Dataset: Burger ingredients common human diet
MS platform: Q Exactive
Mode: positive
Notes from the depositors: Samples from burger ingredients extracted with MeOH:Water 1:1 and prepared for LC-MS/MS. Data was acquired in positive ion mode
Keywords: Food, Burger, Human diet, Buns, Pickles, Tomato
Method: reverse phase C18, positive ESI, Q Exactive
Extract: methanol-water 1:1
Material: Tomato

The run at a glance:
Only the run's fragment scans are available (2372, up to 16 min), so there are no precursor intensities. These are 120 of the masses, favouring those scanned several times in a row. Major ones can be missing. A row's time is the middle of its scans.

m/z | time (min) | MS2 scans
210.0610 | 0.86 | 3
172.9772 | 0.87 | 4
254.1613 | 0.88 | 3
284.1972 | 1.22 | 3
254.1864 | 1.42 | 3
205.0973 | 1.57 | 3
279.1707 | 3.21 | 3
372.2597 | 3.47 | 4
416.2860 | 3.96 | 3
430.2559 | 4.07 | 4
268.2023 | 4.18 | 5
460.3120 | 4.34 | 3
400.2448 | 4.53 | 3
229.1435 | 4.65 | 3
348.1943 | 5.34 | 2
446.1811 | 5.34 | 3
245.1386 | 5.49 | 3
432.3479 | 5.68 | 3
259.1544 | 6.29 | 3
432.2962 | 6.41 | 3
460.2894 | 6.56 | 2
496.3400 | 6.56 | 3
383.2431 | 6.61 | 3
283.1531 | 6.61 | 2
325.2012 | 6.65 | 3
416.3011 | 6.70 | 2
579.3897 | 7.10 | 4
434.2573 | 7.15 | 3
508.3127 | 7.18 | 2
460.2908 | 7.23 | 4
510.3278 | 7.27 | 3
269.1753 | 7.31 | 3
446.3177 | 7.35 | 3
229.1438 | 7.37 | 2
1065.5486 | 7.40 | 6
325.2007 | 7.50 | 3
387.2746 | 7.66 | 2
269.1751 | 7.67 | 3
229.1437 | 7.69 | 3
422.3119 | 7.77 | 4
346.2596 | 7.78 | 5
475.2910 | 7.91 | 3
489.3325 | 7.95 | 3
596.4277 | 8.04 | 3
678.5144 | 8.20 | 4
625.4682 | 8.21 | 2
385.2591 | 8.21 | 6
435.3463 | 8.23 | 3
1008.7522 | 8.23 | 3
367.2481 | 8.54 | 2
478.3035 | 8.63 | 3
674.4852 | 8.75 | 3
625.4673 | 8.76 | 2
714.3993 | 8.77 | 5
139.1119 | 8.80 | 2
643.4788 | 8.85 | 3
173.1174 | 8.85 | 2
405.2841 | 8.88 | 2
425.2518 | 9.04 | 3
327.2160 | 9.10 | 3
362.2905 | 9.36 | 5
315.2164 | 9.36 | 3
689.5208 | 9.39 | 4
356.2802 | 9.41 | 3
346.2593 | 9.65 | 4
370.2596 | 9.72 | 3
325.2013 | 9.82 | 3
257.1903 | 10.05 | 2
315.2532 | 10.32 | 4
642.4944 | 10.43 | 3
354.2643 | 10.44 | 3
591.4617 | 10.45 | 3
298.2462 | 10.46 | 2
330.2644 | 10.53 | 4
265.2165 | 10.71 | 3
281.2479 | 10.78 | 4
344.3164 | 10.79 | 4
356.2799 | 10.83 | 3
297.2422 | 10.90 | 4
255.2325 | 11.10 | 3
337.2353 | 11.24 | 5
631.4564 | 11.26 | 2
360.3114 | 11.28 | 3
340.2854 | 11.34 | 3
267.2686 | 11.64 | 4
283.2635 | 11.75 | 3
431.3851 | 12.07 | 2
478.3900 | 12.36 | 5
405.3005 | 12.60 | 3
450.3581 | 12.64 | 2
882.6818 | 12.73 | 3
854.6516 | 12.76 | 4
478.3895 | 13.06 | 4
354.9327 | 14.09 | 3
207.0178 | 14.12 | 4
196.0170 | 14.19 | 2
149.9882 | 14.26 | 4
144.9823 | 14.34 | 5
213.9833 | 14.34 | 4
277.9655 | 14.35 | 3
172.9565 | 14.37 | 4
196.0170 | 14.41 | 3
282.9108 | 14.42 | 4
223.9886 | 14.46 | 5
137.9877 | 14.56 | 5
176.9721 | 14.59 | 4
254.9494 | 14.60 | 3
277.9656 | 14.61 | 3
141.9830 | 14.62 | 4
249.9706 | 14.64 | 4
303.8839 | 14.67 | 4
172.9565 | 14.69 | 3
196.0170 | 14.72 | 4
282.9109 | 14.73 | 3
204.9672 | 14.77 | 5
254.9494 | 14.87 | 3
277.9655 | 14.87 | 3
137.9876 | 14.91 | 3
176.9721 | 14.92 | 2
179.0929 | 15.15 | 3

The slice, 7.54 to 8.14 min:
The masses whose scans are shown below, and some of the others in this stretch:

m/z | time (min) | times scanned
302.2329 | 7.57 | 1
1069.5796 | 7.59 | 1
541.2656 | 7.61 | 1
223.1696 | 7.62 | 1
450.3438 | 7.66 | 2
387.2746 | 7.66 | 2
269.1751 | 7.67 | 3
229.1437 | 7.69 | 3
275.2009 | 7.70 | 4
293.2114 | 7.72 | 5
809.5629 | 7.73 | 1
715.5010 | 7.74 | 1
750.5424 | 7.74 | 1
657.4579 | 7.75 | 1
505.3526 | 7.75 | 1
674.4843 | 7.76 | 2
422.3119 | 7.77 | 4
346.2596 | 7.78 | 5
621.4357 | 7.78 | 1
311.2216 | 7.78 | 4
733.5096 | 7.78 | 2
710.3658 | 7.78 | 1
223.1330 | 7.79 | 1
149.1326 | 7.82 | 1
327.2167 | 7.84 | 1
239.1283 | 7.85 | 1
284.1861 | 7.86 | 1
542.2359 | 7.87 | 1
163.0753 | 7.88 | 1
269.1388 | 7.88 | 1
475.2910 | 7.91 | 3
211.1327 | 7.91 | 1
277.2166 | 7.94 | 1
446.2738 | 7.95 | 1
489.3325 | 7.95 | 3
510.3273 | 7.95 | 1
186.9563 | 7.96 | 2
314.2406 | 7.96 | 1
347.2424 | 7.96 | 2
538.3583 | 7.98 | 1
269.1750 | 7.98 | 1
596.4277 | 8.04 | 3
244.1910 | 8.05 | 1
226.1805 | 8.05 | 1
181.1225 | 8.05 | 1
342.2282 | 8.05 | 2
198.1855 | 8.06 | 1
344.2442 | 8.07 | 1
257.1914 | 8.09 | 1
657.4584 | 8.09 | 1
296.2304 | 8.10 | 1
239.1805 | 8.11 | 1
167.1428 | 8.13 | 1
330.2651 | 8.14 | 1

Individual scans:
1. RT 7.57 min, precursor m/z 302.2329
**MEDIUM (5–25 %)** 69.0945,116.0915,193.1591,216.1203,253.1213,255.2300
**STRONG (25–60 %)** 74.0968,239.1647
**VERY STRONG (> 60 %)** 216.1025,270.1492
Tentative composition C16H32NO4+.

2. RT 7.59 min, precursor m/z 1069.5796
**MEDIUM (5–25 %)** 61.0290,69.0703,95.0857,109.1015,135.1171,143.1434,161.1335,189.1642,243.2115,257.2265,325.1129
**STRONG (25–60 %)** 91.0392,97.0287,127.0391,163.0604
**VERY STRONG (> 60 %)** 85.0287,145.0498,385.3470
Ion formula C51H89O23+; adduct and structure open. (p = 0.99). Likely class: Steroids and steroid derivatives.
Annotated peaks: m/z 61.0290 C2H5O2+; m/z 69.0703 C5H9+; m/z 85.0287 C4H5O2+; m/z 91.0392 C3H7O3+; m/z 95.0857 C7H11+; m/z 97.0287 C5H5O2+; m/z 109.1015 C8H13+; m/z 127.0391 C6H7O3+; m/z 135.1171 C10H15+; m/z 143.1434 C9H19O+; m/z 145.0498 C6H9O4+; m/z 161.1335 C12H17+; m/z 163.0604 C6H11O5+; m/z 189.1642 C14H21+; m/z 243.2115 C18H27+; m/z 257.2265 C19H29+; m/z 325.1129 C12H21O10+; m/z 385.3470 C27H45O+

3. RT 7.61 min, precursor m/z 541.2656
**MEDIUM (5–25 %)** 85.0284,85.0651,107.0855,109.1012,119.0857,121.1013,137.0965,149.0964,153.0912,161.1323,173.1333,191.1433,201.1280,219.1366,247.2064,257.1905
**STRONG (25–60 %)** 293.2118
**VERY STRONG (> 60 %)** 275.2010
Ion C27H41O11+, likely [M+H]+ of C27H40O11; structure open. (p = 0.77).
Annotated peaks: m/z 85.0284 C4H5O2+; m/z 85.0651 C5H9O+; m/z 107.0855 C8H11+; m/z 109.1012 C8H13+; m/z 119.0857 C9H11+; m/z 137.0965 C9H13O+; m/z 149.0964 C10H13O+; m/z 153.0912 C9H13O2+; m/z 161.1323 C12H17+; m/z 173.1333 C13H17+; m/z 191.1433 C13H19O+; m/z 201.1280 C14H17O+; m/z 247.2064 C17H27O+; m/z 257.1905 C18H25O+; m/z 275.2010 C18H27O2+; m/z 293.2118 C18H29O3+

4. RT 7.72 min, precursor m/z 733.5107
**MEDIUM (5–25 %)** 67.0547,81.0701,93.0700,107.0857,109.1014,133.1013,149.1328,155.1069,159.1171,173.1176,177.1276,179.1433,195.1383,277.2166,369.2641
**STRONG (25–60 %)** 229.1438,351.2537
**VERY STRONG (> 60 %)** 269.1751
Ranked ion formulas (unconfirmed): C39H73O12+, score 0.75. If right, neutral C39H72O12, [M+H]+. Under C39H73O12+: fragment formulas: 369.2641 C21H37O5+, 351.2537 C21H35O4+, 277.2166 C18H29O2+, 269.1751 C15H25O4+, 229.1438 C12H21O4+, 195.1383 C12H19O2+, 179.1433 C12H19O+, 177.1276 C12H17O+, 173.1176 C9H17O3+, 159.1171 C12H15+, 155.1069 C9H15O2+, 149.1328 C11H17+, 133.1013 C10H13+, 109.1014 C8H13+, 107.0857 C8H11+, 93.0700 C7H9+, 81.0701 C6H9+, 67.0547 C5H7+.

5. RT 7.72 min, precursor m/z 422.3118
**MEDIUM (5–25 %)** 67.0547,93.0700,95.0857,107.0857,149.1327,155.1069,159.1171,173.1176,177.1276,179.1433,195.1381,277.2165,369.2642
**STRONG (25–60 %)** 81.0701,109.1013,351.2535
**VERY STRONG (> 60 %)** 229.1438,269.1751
Ion formula C21H44NO7+; adduct and structure open. (p = 0.97). Likely class: Fatty Acyls.
Annotated peaks: m/z 67.0547 C5H7+; m/z 81.0701 C6H9+; m/z 93.0700 C7H9+; m/z 95.0857 C7H11+; m/z 107.0857 C8H11+; m/z 109.1013 C8H13+; m/z 149.1327 C11H17+; m/z 155.1069 C9H15O2+; m/z 159.1171 C12H15+; m/z 173.1176 C9H17O3+; m/z 177.1276 C12H17O+; m/z 179.1433 C12H19O+; m/z 195.1381 C12H19O2+; m/z 229.1438 C12H21O4+; m/z 277.2165 C18H29O2+; m/z 351.2535 C21H35O4+; m/z 369.2642 C21H37O5+ loss of 2 H2O + NH3

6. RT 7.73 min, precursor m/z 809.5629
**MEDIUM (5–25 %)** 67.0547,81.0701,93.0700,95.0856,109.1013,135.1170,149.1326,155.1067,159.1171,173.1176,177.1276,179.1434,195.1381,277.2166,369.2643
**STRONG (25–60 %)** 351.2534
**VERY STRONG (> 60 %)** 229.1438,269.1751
Tentative composition C42H81O14+. This ion alone may not settle the call. (p = 0.59).
Annotated peaks: m/z 67.0547 C5H7+; m/z 81.0701 C6H9+; m/z 93.0700 C7H9+; m/z 95.0856 C7H11+; m/z 109.1013 C8H13+; m/z 135.1170 C10H15+; m/z 149.1326 C11H17+; m/z 155.1067 C9H15O2+; m/z 159.1171 C12H15+; m/z 173.1176 C9H17O3+; m/z 177.1276 C12H17O+; m/z 179.1434 C12H19O+; m/z 195.1381 C12H19O2+; m/z 229.1438 C12H21O4+; m/z 269.1751 C15H25O4+; m/z 277.2166 C18H29O2+; m/z 351.2534 C21H35O4+; m/z 369.2643 C21H37O5+

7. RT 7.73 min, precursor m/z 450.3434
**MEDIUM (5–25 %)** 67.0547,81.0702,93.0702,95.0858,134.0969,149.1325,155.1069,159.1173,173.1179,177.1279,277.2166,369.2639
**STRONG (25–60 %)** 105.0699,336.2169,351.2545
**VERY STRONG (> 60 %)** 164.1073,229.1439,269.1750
Ranked ion formulas (unconfirmed): C23H48NO7+, score 0.51. If right, neutral C23H44O7, [M+NH4]+. Under C23H48NO7+: assigned ions: 369.2639 C21H37O5+, 351.2545 C21H35O4+, 229.1439 C12H21O4+, 177.1279 C12H17O+, 173.1179 C9H17O3+, 164.1073 C10H14NO+, 159.1173 C12H15+, 155.1069 C9H15O2+, 149.1325 C11H17+, 105.0699 C8H9+, 95.0858 C7H11+, 93.0702 C7H9+, 81.0702 C6H9+, 67.0547 C5H7+.

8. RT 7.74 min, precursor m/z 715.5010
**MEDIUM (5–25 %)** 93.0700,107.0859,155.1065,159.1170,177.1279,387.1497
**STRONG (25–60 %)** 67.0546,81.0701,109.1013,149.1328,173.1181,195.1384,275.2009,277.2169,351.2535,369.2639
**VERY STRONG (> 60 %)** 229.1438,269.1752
Low-mass fragments fit 173.1181 C9H17O3+, 159.1170 C12H15+, 155.1065 C9H15O2+, 149.1328 C11H17+, 109.1013 C8H13+, 107.0859 C8H11+, 93.0700 C7H9+, 81.0701 C6H9+, 67.0546 C5H7+. Ranked ion formulas (unconfirmed): C39H71O11+, score 0.42; C40H67N4O7+, score 0.31; C38H72N2O8P+, score 0.10.

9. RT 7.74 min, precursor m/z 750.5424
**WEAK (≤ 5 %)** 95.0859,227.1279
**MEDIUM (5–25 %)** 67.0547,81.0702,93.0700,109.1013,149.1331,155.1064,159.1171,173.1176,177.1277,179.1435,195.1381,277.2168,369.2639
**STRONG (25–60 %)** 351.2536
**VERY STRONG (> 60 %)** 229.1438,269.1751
Low-mass fragments fit 173.1176 C9H17O3+, 159.1171 C12H15+, 149.1331 C11H17+, 109.1013 C8H13+, 93.0700 C7H9+, 81.0702 C6H9+, 67.0547 C5H7+. Ranked ion formulas (unconfirmed): C43H77NO7P+, score 0.49.

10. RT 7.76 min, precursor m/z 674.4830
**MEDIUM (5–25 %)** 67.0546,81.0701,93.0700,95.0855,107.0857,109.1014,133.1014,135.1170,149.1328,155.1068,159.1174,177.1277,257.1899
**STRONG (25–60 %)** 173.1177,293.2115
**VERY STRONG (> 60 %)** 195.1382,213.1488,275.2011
Ion C36H68NO10+, likely [M+NH4]+ of C36H64O10; structure open. (p = 0.71).
Annotated peaks: m/z 67.0546 C5H7+; m/z 81.0701 C6H9+; m/z 93.0700 C7H9+; m/z 95.0855 C7H11+; m/z 107.0857 C8H11+; m/z 109.1014 C8H13+; m/z 133.1014 C10H13+; m/z 135.1170 C10H15+; m/z 149.1328 C11H17+; m/z 155.1068 C9H15O2+; m/z 159.1174 C12H15+; m/z 173.1177 C9H17O3+; m/z 177.1277 C12H17O+; m/z 195.1382 C12H19O2+; m/z 213.1488 C12H21O3+; m/z 257.1899 C18H25O+; m/z 275.2011 C18H27O2+; m/z 293.2115 C18H29O3+

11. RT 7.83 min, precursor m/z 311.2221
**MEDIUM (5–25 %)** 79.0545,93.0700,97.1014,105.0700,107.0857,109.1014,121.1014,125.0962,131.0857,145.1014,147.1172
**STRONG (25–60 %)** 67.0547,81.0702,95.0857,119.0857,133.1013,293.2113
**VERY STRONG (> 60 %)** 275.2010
Ion formula C18H31O4+; adduct and structure open. (p = 1.00). Likely class: Fatty Acyls.
Annotated peaks: m/z 67.0547 C5H7+; m/z 79.0545 C6H7+; m/z 81.0702 C6H9+; m/z 93.0700 C7H9+; m/z 95.0857 C7H11+; m/z 97.1014 C7H13+; m/z 105.0700 C8H9+; m/z 107.0857 C8H11+; m/z 109.1014 C8H13+; m/z 119.0857 C9H11+; m/z 125.0962 C8H13O+; m/z 131.0857 C10H11+; m/z 133.1013 C10H13+; m/z 145.1014 C11H13+; m/z 147.1172 C11H15+; m/z 275.2010 C18H27O2+ loss of 2 H2O; m/z 293.2113 C18H29O3+ loss of H2O

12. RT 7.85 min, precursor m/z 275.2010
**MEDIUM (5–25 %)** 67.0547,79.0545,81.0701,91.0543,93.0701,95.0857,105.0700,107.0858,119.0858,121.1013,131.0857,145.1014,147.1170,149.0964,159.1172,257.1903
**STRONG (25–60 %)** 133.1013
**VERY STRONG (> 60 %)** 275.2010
Ion formula C18H27O2+; adduct and structure open. (p = 1.00). Likely class: Fatty Acyls. Possibly formed in the source.
Annotated peaks: m/z 67.0547 C5H7+; m/z 79.0545 C6H7+; m/z 81.0701 C6H9+; m/z 91.0543 C7H7+; m/z 93.0701 C7H9+; m/z 95.0857 C7H11+; m/z 105.0700 C8H9+; m/z 107.0858 C8H11+; m/z 119.0858 C9H11+; m/z 131.0857 C10H11+; m/z 133.1013 C10H13+; m/z 145.1014 C11H13+; m/z 147.1170 C11H15+; m/z 149.0964 C10H13O+; m/z 159.1172 C12H15+; m/z 257.1903 C18H25O+ loss of H2O; m/z 275.2010 C18H27O2+ (precursor)

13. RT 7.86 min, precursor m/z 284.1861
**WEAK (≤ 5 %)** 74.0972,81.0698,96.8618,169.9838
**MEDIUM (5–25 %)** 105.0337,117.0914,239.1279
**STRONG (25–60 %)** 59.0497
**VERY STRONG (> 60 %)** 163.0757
Tentative composition C15H26NO4+. Some main peaks are unassigned, so the spectrum may be mixed.

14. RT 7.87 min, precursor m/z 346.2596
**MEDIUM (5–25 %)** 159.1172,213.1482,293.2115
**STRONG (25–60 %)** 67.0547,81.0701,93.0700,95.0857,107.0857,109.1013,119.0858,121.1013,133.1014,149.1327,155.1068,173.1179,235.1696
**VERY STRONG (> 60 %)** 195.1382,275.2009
Ion C18H36NO5+, likely [M+NH4]+ of C18H32O5; structure open. (p = 0.98). Likely class: Fatty Acyls.
Annotated peaks: m/z 67.0547 C5H7+; m/z 81.0701 C6H9+; m/z 93.0700 C7H9+; m/z 95.0857 C7H11+; m/z 107.0857 C8H11+; m/z 109.1013 C8H13+; m/z 119.0858 C9H11+; m/z 133.1014 C10H13+; m/z 149.1327 C11H17+; m/z 155.1068 C9H15O2+; m/z 159.1172 C12H15+; m/z 173.1179 C9H17O3+; m/z 213.1482 C12H21O3+; m/z 235.1696 C15H23O2+; m/z 275.2009 C18H27O2+; m/z 293.2115 C18H29O3+ loss of 2 H2O + NH3

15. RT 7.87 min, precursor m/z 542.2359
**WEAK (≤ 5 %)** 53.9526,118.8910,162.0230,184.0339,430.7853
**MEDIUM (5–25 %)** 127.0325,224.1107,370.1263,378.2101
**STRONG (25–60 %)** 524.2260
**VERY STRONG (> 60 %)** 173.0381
Precursor loses H2O to 524.2260. Ranked ion formulas (unconfirmed): C25H40N3O6S2+, score 0.19.

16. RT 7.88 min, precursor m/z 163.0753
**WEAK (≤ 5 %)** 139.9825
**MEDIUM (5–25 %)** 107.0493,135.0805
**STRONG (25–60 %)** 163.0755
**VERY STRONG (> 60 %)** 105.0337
Ion formula C10H11O2+; adduct and structure open. Possibly formed in the source. (p = 1.00).
Annotated peaks: m/z 105.0337 C7H5O+ loss of C3H6O; m/z 107.0493 C7H7O+ loss of C3H4O; m/z 135.0805 C9H11O+ loss of CO; m/z 163.0755 C10H11O2+ (precursor)

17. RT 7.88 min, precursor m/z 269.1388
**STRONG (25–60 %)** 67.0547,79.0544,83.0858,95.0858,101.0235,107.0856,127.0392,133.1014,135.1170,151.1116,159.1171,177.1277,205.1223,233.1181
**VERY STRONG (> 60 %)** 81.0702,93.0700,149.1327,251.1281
Ion formula C14H21O5+; adduct and structure open. (p = 0.92).
Annotated peaks: m/z 67.0547 C5H7+; m/z 79.0544 C6H7+; m/z 81.0702 C6H9+; m/z 83.0858 C6H11+; m/z 93.0700 C7H9+; m/z 95.0858 C7H11+; m/z 101.0235 C4H5O3+; m/z 107.0856 C8H11+; m/z 127.0392 C6H7O3+; m/z 133.1014 C10H13+; m/z 135.1170 C10H15+; m/z 149.1327 C11H17+; m/z 151.1116 C10H15O+; m/z 159.1171 C12H15+; m/z 177.1277 C12H17O+ loss of C2H4O4; m/z 205.1223 C13H17O2+ loss of CH2O2 + H2O; m/z 233.1181 C14H17O3+ loss of 2 H2O; m/z 251.1281 C14H19O4+ loss of H2O

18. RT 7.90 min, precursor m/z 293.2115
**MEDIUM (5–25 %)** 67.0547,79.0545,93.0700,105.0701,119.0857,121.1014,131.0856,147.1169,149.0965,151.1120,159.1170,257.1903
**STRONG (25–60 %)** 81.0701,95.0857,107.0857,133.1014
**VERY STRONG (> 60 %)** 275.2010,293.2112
Ion formula C18H29O3+; adduct and structure open. (p = 1.00). Likely class: Fatty Acyls.
Annotated peaks: m/z 67.0547 C5H7+; m/z 79.0545 C6H7+; m/z 81.0701 C6H9+; m/z 93.0700 C7H9+; m/z 95.0857 C7H11+; m/z 105.0701 C8H9+; m/z 107.0857 C8H11+; m/z 119.0857 C9H11+; m/z 131.0856 C10H11+; m/z 133.1014 C10H13+; m/z 147.1169 C11H15+; m/z 149.0965 C10H13O+; m/z 151.1120 C10H15O+; m/z 159.1170 C12H15+; m/z 257.1903 C18H25O+ loss of 2 H2O; m/z 275.2010 C18H27O2+ loss of H2O; m/z 293.2112 C18H29O3+ (precursor)

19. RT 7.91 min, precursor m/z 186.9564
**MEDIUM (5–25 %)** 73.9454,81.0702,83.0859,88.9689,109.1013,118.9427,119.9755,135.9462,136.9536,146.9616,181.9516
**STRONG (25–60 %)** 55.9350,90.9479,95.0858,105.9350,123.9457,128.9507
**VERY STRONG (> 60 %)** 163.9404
Likely inorganic or metal-containing ion. (p = 0.80)

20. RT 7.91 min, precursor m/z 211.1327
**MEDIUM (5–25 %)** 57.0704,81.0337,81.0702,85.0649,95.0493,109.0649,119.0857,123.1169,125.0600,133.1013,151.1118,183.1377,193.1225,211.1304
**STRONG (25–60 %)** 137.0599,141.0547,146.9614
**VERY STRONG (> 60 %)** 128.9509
Tentative composition C12H19O3+. This ion alone may not settle the call. (p = 0.60).
Annotated peaks: m/z 57.0704 C4H9+; m/z 81.0337 C5H5O+; m/z 81.0702 C6H9+; m/z 85.0649 C5H9O+; m/z 95.0493 C6H7O+; m/z 109.0649 C7H9O+; m/z 119.0857 C9H11+ loss of C3H8O3; m/z 123.1169 C9H15+ loss of C3H4O3; m/z 125.0600 C7H9O2+ loss of C5H10O; m/z 133.1013 C10H13+ loss of C2H6O3; m/z 137.0599 C8H9O2+ loss of C4H10O; m/z 141.0547 C7H9O3+ loss of C5H10; m/z 151.1118 C10H15O+ loss of C2H4O2; m/z 183.1377 C11H19O2+ loss of CO; m/z 193.1225 C12H17O2+ loss of H2O

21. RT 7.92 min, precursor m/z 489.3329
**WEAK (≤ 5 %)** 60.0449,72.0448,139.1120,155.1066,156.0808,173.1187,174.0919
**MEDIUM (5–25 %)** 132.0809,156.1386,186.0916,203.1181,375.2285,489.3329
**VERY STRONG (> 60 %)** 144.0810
Ion C28H45N2O5+, likely [M+H]+ of C28H44N2O5; structure open. (p = 0.73).
Annotated peaks: m/z 60.0449 C2H6NO+; m/z 132.0809 C9H10N+; m/z 144.0810 C10H10N+; m/z 156.1386 C9H18NO+; m/z 186.0916 C12H12NO+; m/z 203.1181 C12H15N2O+; m/z 375.2285 C21H31N2O4+; m/z 489.3329 C28H45N2O5+ (precursor)

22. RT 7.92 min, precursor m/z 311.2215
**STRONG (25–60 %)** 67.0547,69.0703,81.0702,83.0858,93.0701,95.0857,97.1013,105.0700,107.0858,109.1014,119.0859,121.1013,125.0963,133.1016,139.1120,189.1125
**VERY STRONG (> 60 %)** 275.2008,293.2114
Ion formula C18H31O4+; adduct and structure open. (p = 1.00). Likely class: Fatty Acyls.
Annotated peaks: m/z 67.0547 C5H7+; m/z 69.0703 C5H9+; m/z 81.0702 C6H9+; m/z 83.0858 C6H11+; m/z 93.0701 C7H9+; m/z 95.0857 C7H11+; m/z 97.1013 C7H13+; m/z 105.0700 C8H9+; m/z 107.0858 C8H11+; m/z 109.1014 C8H13+; m/z 119.0859 C9H11+; m/z 125.0963 C8H13O+; m/z 133.1016 C10H13+; m/z 139.1120 C9H15O+; m/z 189.1125 C9H17O4+; m/z 275.2008 C18H27O2+ loss of 2 H2O; m/z 293.2114 C18H29O3+ loss of H2O

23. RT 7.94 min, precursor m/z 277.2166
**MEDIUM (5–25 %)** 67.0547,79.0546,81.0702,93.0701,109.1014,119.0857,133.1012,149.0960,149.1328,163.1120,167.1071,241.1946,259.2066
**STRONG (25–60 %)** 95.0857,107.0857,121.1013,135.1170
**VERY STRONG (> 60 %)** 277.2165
Ion formula C18H29O2+; adduct and structure open. (p = 1.00).
Annotated peaks: m/z 67.0547 C5H7+; m/z 79.0546 C6H7+; m/z 81.0702 C6H9+; m/z 93.0701 C7H9+; m/z 95.0857 C7H11+; m/z 107.0857 C8H11+; m/z 109.1014 C8H13+; m/z 119.0857 C9H11+; m/z 133.1012 C10H13+; m/z 135.1170 C10H15+; m/z 149.0960 C10H13O+; m/z 149.1328 C11H17+; m/z 163.1120 C11H15O+; m/z 167.1071 C10H15O2+; m/z 241.1946 C18H25+ loss of 2 H2O; m/z 259.2066 C18H27O+ loss of H2O; m/z 277.2165 C18H29O2+ (precursor)

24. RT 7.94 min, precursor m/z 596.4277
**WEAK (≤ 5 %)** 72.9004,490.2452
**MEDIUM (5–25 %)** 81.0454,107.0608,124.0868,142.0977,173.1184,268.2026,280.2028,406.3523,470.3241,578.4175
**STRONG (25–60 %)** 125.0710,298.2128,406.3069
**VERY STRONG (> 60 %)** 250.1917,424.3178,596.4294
Tentative composition C32H58N3O7+. (p = 0.61).
Annotated peaks: m/z 81.0454 C4H5N2+; m/z 107.0608 C6H7N2+; m/z 124.0868 C6H10N3+; m/z 125.0710 C6H9N2O+; m/z 142.0977 C6H12N3O+; m/z 173.1184 C9H17O3+; m/z 250.1917 C14H24N3O+; m/z 268.2026 C14H26N3O2+; m/z 280.2028 C15H26N3O2+; m/z 298.2128 C15H28N3O3+; m/z 406.3069 C23H40N3O3+; m/z 406.3523 C22H48NO5+; m/z 424.3178 C23H42N3O4+; m/z 470.3241 C24H44N3O6+; m/z 578.4175 C32H56N3O6+ loss of H2O; m/z 596.4294 C32H58N3O7+ (precursor)

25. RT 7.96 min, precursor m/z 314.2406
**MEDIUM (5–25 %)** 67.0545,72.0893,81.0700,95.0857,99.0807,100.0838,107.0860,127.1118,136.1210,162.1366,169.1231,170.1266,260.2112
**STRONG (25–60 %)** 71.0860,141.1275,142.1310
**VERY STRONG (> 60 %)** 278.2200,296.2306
Tentative composition C18H33O4+. The selected precursor is its M+1 isotope peak.

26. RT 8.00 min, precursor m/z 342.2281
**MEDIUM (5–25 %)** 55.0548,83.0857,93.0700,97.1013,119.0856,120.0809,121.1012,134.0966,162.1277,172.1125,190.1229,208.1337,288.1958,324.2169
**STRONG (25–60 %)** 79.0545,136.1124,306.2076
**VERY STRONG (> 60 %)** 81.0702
Tentative composition C18H32NO5+. (p = 0.74).
Annotated peaks: m/z 55.0548 C4H7+; m/z 79.0545 C6H7+; m/z 81.0702 C6H9+; m/z 83.0857 C6H11+; m/z 93.0700 C7H9+; m/z 97.1013 C7H13+; m/z 119.0856 C9H11+; m/z 120.0809 C8H10N+; m/z 134.0966 C9H12N+; m/z 136.1124 C9H14N+; m/z 162.1277 C11H16N+; m/z 172.1125 C12H14N+; m/z 208.1337 C12H18NO2+; m/z 288.1958 C18H26NO2+ loss of 3 H2O; m/z 306.2076 C18H28NO3+ loss of 2 H2O; m/z 324.2169 C18H30NO4+ loss of H2O

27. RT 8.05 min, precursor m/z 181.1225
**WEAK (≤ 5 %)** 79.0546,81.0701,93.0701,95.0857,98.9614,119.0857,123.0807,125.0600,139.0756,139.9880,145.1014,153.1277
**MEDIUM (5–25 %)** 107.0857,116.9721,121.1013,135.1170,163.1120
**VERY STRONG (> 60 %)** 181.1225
C11H16O2, seen as [M+H]+. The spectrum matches Dihydroactinidiolide, CC1(C)CCCC2(C)OC(=O)C=C12 (MSI level 2). Belongs to Benzofurans.
Annotated peaks: m/z 79.0546 C6H7+; m/z 81.0701 C6H9+; m/z 93.0701 C7H9+ loss of C4H8O2; m/z 95.0857 C7H11+ loss of C4H6O2; m/z 107.0857 C8H11+ loss of C3H6O2; m/z 119.0857 C9H11+ loss of C2H6O2; m/z 123.0807 C8H11O+ loss of C3H6O; m/z 125.0600 C7H9O2+ loss of C4H8; m/z 135.1170 C10H15+ loss of CH2O2; m/z 139.0756 C8H11O2+ loss of C3H6; m/z 145.1014 C11H13+ loss of 2 H2O; m/z 153.1277 C10H17O+ loss of CO; m/z 163.1120 C11H15O+ loss of H2O; m/z 181.1225 C11H17O2+ (precursor)

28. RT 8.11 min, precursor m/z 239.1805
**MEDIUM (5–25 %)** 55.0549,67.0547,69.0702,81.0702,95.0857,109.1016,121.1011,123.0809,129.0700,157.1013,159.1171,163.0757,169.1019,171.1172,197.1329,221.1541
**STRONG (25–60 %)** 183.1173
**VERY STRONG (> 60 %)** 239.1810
Tentative composition C18H23+. (p = 0.74).
Annotated peaks: m/z 55.0549 C4H7+; m/z 67.0547 C5H7+; m/z 69.0702 C5H9+; m/z 81.0702 C6H9+; m/z 95.0857 C7H11+; m/z 109.1016 C8H13+; m/z 129.0700 C10H9+; m/z 157.1013 C12H13+ loss of C6H10; m/z 159.1171 C12H15+ loss of C6H8; m/z 169.1019 C13H13+ loss of C5H10; m/z 171.1172 C13H15+ loss of C5H8; m/z 183.1173 C14H15+ loss of C4H8; m/z 197.1329 C15H17+ loss of C3H6; m/z 239.1810 C18H23+ (precursor)

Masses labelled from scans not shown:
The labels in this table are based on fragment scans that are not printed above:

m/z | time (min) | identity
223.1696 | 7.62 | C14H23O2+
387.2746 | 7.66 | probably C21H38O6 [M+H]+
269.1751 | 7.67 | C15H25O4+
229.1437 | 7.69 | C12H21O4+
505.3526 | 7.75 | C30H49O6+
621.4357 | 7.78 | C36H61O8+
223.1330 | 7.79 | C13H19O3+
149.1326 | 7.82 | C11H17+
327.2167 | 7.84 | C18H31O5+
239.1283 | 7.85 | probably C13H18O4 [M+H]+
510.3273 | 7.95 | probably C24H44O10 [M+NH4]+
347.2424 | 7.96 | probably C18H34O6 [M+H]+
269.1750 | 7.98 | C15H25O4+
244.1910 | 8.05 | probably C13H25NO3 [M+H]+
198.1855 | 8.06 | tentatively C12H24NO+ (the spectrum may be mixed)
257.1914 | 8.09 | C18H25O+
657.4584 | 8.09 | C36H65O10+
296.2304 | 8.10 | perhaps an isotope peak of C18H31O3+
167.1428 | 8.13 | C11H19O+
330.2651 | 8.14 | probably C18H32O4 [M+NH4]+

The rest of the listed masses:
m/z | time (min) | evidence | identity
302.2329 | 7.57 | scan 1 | tentatively C16H32NO4+
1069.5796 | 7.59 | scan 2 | C51H89O23+
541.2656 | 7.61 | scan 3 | probably C27H40O11 [M+H]+
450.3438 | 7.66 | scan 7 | not assigned
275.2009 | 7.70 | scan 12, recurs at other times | C18H27O2+ (perhaps background, or a peak's tail)
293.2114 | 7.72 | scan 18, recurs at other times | C18H29O3+ (perhaps background, or a peak's tail)
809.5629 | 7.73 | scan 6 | tentatively C42H81O14+
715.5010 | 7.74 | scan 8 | not assigned
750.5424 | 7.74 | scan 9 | not assigned
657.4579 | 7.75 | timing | probably [2M+H]+ of the molecule that gives 346.2596 (C18H32O5)
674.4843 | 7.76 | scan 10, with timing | probably [2M+NH4]+ of the molecule that gives 346.2596 (C18H32O5)
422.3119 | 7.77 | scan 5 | C21H44NO7+
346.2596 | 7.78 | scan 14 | probably C18H32O5 [M+NH4]+
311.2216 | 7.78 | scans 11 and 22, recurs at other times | C18H31O4+ (perhaps background, or a peak's tail)
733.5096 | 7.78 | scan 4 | not assigned
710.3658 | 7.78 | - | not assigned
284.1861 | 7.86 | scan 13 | tentatively C15H26NO4+ (the spectrum may be mixed)
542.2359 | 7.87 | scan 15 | not assigned
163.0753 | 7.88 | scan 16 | C10H11O2+
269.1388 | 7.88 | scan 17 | C14H21O5+
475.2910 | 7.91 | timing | probably [M+H-H2O]+ of the molecule that gives 510.3273 (C24H44O10)
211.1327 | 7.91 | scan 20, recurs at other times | tentatively C12H19O3+ (perhaps background, or a peak's tail)
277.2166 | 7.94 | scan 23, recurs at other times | C18H29O2+ (perhaps background, or a peak's tail)
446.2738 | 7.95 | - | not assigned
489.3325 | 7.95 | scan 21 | probably C28H44N2O5 [M+H]+
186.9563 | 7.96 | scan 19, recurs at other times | probably an inorganic or metal-containing ion (perhaps background, or a peak's tail)
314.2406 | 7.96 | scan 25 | perhaps an isotope peak of C18H33O4+
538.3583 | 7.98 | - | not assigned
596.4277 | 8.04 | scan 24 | tentatively C32H58N3O7+
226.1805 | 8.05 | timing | probably [M+H-H2O]+ of the molecule that gives 244.1910 (C13H25NO3)
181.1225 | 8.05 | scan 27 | putatively Dihydroactinidiolide, C11H16O2 [M+H]+
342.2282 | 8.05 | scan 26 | tentatively C18H32NO5+
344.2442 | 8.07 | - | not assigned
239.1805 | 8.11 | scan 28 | tentatively C18H23+

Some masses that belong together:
- At 7.78 min, 3 masses probably come from one molecule, C18H32O5: 346.2596 [M+NH4]+, 657.4579 [2M+H]+ and 674.4843 [2M+NH4]+.
- At 7.95 min, 2 masses probably come from one molecule, C24H44O10: 510.3273 [M+NH4]+ and 475.2910 [M+H-H2O]+.
- At 8.05 min, 2 masses probably come from one molecule, C13H25NO3: 244.1910 [M+H]+ and 226.1805 [M+H-H2O]+.